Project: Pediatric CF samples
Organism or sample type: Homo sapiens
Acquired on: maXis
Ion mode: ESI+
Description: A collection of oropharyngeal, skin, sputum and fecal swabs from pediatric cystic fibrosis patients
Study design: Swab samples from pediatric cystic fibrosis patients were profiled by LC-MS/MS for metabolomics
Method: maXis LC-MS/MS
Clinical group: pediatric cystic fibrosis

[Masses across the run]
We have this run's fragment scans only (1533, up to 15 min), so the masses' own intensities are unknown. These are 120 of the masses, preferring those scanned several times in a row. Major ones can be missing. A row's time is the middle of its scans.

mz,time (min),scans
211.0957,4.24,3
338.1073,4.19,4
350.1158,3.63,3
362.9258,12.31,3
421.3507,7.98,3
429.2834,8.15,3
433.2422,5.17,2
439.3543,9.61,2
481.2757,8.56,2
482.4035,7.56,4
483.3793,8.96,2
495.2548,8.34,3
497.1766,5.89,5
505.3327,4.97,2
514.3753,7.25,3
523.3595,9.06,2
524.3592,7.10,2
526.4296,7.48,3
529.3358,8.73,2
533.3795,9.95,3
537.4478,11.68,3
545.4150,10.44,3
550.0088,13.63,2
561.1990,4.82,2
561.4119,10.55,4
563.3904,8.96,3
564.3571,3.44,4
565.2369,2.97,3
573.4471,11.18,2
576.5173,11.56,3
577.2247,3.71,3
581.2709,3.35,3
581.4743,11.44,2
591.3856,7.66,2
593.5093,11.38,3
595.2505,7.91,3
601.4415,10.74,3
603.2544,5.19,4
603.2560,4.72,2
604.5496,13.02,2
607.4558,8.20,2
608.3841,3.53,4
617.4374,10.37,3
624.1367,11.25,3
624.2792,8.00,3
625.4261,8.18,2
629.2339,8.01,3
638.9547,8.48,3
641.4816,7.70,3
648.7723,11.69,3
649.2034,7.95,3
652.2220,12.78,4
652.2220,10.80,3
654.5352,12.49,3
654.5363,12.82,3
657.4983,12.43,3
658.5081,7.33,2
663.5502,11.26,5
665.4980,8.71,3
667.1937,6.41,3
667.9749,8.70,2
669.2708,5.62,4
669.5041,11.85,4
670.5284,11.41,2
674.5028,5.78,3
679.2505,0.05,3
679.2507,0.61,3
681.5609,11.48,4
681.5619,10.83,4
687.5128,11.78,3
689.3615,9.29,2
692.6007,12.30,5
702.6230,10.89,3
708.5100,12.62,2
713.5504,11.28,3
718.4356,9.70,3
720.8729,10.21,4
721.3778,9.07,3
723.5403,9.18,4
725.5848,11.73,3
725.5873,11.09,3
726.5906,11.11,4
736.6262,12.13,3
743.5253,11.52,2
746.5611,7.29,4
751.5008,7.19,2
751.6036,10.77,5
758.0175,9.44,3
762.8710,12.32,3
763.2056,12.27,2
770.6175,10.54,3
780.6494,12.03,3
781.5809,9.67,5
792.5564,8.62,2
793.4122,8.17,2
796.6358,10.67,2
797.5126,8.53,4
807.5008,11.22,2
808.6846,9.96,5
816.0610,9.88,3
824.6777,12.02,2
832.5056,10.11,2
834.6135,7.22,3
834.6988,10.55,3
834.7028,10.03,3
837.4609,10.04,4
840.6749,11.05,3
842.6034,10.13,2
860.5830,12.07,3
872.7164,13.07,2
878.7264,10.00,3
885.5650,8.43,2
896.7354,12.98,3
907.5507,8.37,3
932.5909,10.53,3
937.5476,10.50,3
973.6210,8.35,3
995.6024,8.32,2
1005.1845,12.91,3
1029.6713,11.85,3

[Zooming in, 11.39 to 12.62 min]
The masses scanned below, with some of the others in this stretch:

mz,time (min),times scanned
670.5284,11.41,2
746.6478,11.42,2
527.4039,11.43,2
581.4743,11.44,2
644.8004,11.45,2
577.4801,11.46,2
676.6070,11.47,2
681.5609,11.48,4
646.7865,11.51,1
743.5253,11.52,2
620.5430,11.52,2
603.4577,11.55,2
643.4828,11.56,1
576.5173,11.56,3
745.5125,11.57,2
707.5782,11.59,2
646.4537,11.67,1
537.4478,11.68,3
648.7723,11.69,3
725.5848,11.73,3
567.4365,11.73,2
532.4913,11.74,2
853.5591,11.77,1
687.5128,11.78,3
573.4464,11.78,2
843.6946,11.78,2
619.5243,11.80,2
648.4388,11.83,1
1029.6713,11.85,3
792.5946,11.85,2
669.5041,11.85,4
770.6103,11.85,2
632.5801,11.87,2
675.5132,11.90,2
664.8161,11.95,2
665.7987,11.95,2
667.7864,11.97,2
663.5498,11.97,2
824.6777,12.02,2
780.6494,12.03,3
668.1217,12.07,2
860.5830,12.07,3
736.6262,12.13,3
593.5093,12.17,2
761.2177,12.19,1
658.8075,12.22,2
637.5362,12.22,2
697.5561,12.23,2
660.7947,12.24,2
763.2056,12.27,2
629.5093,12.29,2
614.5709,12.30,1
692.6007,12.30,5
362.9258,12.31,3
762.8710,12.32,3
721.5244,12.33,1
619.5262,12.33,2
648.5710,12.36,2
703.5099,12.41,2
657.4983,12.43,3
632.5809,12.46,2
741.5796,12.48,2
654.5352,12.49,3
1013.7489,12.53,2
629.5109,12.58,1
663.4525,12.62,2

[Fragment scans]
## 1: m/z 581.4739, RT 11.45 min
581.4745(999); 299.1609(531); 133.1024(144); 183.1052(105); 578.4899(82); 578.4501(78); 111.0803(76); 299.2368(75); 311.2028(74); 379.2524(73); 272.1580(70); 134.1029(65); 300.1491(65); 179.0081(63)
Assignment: Ion formula C33H66NaO6+; adduct and structure open. This ion alone may not settle the call.

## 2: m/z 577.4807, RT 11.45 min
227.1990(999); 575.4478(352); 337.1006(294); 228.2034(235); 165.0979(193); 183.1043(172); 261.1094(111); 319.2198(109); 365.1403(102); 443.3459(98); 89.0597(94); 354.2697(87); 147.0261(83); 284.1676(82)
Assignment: Ion formula probably C36H65O5+.

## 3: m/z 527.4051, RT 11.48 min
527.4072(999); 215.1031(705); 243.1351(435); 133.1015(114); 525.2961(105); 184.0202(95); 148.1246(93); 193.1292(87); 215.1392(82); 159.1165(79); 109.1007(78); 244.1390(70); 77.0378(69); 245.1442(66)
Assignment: Ion formula probably C29H55N2O6+. A better scan would help confirm this.
Peak formulas, by exact mass:
m/z 77.0378 C6H5+
m/z 109.1007 C8H13+
m/z 133.1015 C10H13+
m/z 148.1246 C11H16+•
m/z 159.1165 C12H15+
m/z 215.1031 C9H15N2O4+
m/z 215.1392 C10H19N2O3+
m/z 527.4072 precursor

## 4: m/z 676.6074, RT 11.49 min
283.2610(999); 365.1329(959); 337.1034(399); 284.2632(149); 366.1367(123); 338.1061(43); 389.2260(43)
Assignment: [M+NH4]+ of C39H78O7; probably CCCCCCCCCCCCCCCC(=O)OCCOCCOCCOCCOCCOCCCCCCCCCCCCC or a near isomer.

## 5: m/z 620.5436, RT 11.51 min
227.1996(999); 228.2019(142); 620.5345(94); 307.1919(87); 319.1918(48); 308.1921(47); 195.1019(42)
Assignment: [M+NH4]+ of C35H70O7; a weak lead is CCCCCCCCCCCCCOCCOCCOCCOCCOCCOC(=O)CCCCCCCCCCC or something close to it.
Peak formulas, by exact mass:
m/z 195.1019 C11H15O3+
m/z 227.1996 C14H27O2+

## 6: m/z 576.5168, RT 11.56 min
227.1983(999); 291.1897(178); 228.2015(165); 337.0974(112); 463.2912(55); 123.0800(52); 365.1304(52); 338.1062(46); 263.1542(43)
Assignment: Ion formula C33H70NO6+; adduct and structure open. A better scan would help confirm this. Some main peaks are unassigned, so the spectrum may be mixed.

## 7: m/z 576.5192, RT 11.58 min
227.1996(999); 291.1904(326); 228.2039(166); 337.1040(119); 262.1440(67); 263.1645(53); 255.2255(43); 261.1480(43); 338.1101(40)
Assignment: Likely formula C33H66O6 ([M+NH4]+, ion C33H70NO6+). Likely class: Fatty Acyls.
Candidates for C33H66O6 [M+NH4]+, with the chance of each:
0.51 2-[2-[2-(2-tridecoxyethoxy)ethoxy]ethoxy]ethyl dodecanoate, CCCCCCCCCCCCCOCCOCCOCCOCCOC(=O)CCCCCCCCCCC
0.49 other
Peak formulas, by exact mass:
m/z 227.1996 C14H27O2+

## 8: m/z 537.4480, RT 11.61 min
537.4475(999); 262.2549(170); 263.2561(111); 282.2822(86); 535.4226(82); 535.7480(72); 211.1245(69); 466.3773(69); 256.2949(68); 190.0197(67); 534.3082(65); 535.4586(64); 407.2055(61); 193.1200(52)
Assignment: Ion formula C31H62NaO5+; adduct and structure open. This ion alone may not settle the call.

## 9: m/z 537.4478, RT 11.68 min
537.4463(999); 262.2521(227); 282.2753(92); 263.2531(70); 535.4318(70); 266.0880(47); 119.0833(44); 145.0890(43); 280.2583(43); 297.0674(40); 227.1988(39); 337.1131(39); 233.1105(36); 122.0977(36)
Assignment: Ion formula C31H62NaO5+; adduct and structure open. This ion alone may not settle the call.

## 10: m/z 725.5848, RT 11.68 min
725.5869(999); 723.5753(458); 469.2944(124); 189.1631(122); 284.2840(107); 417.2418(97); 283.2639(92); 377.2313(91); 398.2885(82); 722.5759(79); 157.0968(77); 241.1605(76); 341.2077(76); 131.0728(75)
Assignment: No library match. No formula scored well. Fragments with one fitting formula: 157.0968 C7H13N2O2+.

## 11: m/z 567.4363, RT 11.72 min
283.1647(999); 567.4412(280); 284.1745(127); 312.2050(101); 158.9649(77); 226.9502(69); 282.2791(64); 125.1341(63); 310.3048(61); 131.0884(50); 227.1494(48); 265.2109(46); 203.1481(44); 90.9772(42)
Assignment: Ion formula probably C37H59O4+. A better scan would help confirm this. Some main peaks are unassigned, so the spectrum may be mixed.

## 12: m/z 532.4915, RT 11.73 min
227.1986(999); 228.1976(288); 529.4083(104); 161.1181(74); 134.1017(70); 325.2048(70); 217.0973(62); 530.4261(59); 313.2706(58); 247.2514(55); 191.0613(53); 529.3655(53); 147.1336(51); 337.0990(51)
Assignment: Ion formula C31H66NO5+; adduct and structure open. A better scan would help confirm this.

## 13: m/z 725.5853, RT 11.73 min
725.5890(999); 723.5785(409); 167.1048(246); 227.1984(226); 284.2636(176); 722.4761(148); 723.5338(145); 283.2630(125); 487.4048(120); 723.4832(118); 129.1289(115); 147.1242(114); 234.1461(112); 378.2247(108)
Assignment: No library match. No formula scored well. Fragments with one fitting formula: 147.1242 C5H15N4O+.

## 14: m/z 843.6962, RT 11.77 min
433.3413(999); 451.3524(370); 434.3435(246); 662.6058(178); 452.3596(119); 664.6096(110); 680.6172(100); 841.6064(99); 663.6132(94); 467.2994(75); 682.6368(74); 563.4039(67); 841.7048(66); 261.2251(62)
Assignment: Ion formula probably C58H92NaO2+.
Peak formulas, by exact mass:
m/z 433.3413 C29H46NaO+
m/z 451.3524 C29H48NaO2+
m/z 452.3596 C29H49NaO2+•
m/z 664.6096 C44H81NaO2+•

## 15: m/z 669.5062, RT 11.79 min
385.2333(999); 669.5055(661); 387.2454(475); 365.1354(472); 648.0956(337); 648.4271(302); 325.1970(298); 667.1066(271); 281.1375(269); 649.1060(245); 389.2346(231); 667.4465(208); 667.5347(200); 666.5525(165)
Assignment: Ion formula probably C42H69O6+. A better scan would help confirm this. Some main peaks are unassigned, so the spectrum may be mixed.

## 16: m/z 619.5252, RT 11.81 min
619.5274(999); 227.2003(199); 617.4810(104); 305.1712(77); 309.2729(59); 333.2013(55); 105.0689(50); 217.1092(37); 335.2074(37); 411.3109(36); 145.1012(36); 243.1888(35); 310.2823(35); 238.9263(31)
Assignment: Ion formula probably C39H71O5+. A better scan would help confirm this.

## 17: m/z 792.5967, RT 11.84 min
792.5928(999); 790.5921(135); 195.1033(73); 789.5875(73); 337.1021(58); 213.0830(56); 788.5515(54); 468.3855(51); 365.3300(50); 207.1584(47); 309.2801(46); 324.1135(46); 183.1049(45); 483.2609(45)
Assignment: Ion formula C44H83NNaO9+; adduct and structure open. This ion alone may not settle the call.

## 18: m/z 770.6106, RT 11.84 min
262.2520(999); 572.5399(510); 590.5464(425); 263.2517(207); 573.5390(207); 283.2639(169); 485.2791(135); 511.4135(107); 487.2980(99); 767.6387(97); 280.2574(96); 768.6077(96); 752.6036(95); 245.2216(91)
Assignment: Likely formula C44H83NO9 ([M+H]+, ion C44H84NO9+). Likely class: Sphingolipids.
Peak formulas, by exact mass:
m/z 262.2520 C18H32N+
m/z 572.5399 C38H70NO2+
m/z 573.5390 C42H69+
m/z 590.5464 C38H72NO3+
m/z 752.6036 C44H82NO8+ (loss of H2O)

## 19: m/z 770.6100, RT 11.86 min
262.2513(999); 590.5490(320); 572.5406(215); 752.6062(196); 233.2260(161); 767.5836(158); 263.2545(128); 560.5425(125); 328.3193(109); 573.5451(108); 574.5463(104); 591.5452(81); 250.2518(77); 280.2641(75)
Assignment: Likely formula C44H83NO9 ([M+H]+, ion C44H84NO9+). Likely class: Sphingolipids.
Peak formulas, by exact mass:
m/z 233.2260 C17H29+
m/z 250.2518 C17H32N+
m/z 262.2513 C18H32N+
m/z 280.2641 C18H34NO+
m/z 328.3193 C20H42NO2+
m/z 572.5406 C38H70NO2+
m/z 573.5451 C35H73O5+
m/z 574.5463 C42H70+•
m/z 590.5490 C38H72NO3+
m/z 591.5452 C42H71O+

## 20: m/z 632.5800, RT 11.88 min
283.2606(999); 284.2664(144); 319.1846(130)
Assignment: Ion formula C37H78NO6+; adduct and structure open. A better scan would help confirm this.

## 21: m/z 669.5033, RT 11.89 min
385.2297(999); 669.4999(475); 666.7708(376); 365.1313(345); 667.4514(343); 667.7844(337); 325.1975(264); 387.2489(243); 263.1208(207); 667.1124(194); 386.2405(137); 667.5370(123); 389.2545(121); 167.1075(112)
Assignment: Ion formula probably C42H69O6+. A better scan would help confirm this. Some main peaks are unassigned, so the spectrum may be mixed.

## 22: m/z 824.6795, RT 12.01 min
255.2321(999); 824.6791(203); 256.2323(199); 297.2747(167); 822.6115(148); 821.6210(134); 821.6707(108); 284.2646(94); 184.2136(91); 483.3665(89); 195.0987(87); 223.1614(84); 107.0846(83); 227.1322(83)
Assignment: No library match. No formula scored well. Fragments with one fitting formula: 107.0846 C8H11+.

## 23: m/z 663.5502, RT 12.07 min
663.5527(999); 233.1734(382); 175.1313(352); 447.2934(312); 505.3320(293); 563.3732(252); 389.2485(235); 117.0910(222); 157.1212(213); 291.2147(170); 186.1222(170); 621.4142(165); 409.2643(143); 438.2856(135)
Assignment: Ion formula probably C41H75O6+. A better scan would help confirm this.

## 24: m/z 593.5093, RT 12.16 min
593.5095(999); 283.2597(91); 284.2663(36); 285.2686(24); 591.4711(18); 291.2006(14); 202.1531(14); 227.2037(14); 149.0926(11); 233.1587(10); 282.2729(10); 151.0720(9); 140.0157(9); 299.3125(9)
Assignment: Ion formula probably C35H70NaO5+. This ion alone may not settle the call.

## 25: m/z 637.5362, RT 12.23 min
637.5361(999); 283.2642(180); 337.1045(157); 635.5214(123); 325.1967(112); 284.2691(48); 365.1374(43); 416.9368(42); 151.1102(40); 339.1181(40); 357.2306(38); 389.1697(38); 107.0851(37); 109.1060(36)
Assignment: Ion formula probably C39H73O6+. A better scan would help confirm this.

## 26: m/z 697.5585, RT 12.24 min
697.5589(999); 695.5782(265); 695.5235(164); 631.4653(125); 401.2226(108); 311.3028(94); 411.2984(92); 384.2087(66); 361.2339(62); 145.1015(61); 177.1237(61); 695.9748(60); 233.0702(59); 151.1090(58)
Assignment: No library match. No formula scored well. Fragments with one fitting formula: 145.1015 C11H13+.

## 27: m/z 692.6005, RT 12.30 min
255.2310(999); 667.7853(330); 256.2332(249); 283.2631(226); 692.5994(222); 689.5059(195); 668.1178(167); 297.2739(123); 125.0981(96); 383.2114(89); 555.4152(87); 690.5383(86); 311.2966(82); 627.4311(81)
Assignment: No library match. No formula scored well.

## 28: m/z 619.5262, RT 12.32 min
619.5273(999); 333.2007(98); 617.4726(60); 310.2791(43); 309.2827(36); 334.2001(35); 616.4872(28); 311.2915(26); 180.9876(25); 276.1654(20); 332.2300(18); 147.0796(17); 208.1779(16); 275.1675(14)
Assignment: Ion formula probably C39H71O5+. A better scan would help confirm this.

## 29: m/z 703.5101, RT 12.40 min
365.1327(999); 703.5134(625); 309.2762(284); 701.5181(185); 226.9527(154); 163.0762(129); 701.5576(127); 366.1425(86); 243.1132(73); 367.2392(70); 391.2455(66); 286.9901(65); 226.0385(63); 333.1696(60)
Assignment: Ion formula probably C40H72NaO8+.

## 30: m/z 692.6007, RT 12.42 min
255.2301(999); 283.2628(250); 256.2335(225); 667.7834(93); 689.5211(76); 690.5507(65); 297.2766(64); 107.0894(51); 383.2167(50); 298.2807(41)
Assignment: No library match. Formula candidates: C39H82NO8+, score 0.52. Under C39H82NO8+: assigned ions: 297.2766 C19H37O2+, 283.2628 C18H35O2+, 255.2301 C16H31O2+.

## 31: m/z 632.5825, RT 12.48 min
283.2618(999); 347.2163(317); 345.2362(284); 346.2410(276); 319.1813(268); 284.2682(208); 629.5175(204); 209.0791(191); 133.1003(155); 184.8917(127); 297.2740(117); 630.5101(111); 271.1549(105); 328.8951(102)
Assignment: Ion formula C37H78NO6+; adduct and structure open. A better scan would help confirm this.

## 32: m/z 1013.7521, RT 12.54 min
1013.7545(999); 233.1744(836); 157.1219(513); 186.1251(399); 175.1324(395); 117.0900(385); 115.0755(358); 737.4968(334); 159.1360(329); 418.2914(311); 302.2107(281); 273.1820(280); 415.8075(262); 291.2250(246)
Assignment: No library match. No formula scored well. Fragments with one fitting formula: 157.1219 C9H17O2+, 115.0755 C6H11O2+.

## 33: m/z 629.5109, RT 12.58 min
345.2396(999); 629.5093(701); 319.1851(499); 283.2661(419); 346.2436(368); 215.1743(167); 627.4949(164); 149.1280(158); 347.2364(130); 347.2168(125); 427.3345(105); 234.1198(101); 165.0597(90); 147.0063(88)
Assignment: Ion formula probably C40H69O5+. A better scan would help confirm this. Some main peaks are unassigned, so the spectrum may be mixed.

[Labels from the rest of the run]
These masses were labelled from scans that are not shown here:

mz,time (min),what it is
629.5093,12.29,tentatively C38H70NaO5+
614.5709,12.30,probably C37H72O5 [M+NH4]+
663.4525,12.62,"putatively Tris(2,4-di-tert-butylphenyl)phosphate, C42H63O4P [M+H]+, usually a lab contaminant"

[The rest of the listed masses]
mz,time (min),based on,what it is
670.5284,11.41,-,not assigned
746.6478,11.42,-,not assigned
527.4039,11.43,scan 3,tentatively C29H55N2O6+
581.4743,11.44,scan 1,probably C33H66NaO6+
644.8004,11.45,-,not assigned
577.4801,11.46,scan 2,tentatively C36H65O5+
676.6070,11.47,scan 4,"likely CCCCCCCCCCCCCCCC(=O)OCCOCCOCCOCCOCCOCCCCCCCCCCCCC or an isomer, C39H78O7 [M+NH4]+, usually a lab contaminant"
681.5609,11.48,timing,"probably [M+Na]+ of the molecule that gives 676.6070 (C39H78O7), usually a lab contaminant"
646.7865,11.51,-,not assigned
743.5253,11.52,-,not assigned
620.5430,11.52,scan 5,"tentatively CCCCCCCCCCCCCOCCOCCOCCOCCOCCOC(=O)CCCCCCCCCCC or an isomer, C35H70O7 [M+NH4]+, usually a lab contaminant"
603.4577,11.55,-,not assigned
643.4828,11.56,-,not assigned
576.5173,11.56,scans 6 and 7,probably C33H66O6 [M+NH4]+
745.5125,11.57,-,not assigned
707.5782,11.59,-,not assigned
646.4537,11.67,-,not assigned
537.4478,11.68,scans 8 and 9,probably C31H62NaO5+
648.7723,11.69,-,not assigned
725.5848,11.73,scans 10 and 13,not assigned
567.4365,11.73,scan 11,tentatively C37H59O4+ (the spectrum may be mixed)
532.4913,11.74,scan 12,probably C31H66NO5+
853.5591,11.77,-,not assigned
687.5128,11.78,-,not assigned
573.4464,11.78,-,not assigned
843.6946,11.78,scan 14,tentatively C58H92NaO2+
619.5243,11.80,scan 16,tentatively C39H71O5+
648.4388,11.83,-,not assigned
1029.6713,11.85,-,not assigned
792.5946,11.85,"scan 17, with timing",probably [M+Na]+ of the molecule that gives 770.6103 (C44H83NO9)
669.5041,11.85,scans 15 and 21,tentatively C42H69O6+ (the spectrum may be mixed)
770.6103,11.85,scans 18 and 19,probably C44H83NO9 [M+H]+
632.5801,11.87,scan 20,probably C37H78NO6+
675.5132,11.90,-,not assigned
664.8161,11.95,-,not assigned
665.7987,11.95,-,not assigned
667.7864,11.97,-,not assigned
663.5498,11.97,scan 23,tentatively C41H75O6+
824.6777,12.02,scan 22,not assigned
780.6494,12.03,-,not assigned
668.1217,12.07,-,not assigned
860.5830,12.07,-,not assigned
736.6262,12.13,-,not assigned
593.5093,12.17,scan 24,tentatively C35H70NaO5+
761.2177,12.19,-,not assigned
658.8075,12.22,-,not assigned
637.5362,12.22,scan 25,tentatively C39H73O6+
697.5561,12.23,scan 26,not assigned
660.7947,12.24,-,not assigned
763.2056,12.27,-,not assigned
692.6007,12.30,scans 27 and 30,not assigned
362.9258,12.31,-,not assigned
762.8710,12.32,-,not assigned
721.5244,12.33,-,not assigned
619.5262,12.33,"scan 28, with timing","tentatively C39H71O5+, though it may just be [M+Na]+ of the molecule that gives 614.5709 (C37H72O5)"
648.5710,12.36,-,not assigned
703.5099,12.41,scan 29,tentatively C40H72NaO8+
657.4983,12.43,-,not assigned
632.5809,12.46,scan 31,probably C37H78NO6+
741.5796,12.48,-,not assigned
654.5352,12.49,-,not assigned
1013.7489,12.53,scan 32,not assigned
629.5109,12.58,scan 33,tentatively C40H69O5+ (the spectrum may be mixed)

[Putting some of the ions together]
- At 11.47 min, 2 masses probably come from one molecule, likely CCCCCCCCCCCCCCCC(=O)OCCOCCOCCOCCOCCOCCCCCCCCCCCCC or an isomer (C39H78O7), usually a lab contaminant: 676.6070 [M+NH4]+ and 681.5609 [M+Na]+.
- At 11.85 min, 2 masses probably come from one molecule, C44H83NO9: 770.6103 [M+H]+ and 792.5946 [M+Na]+.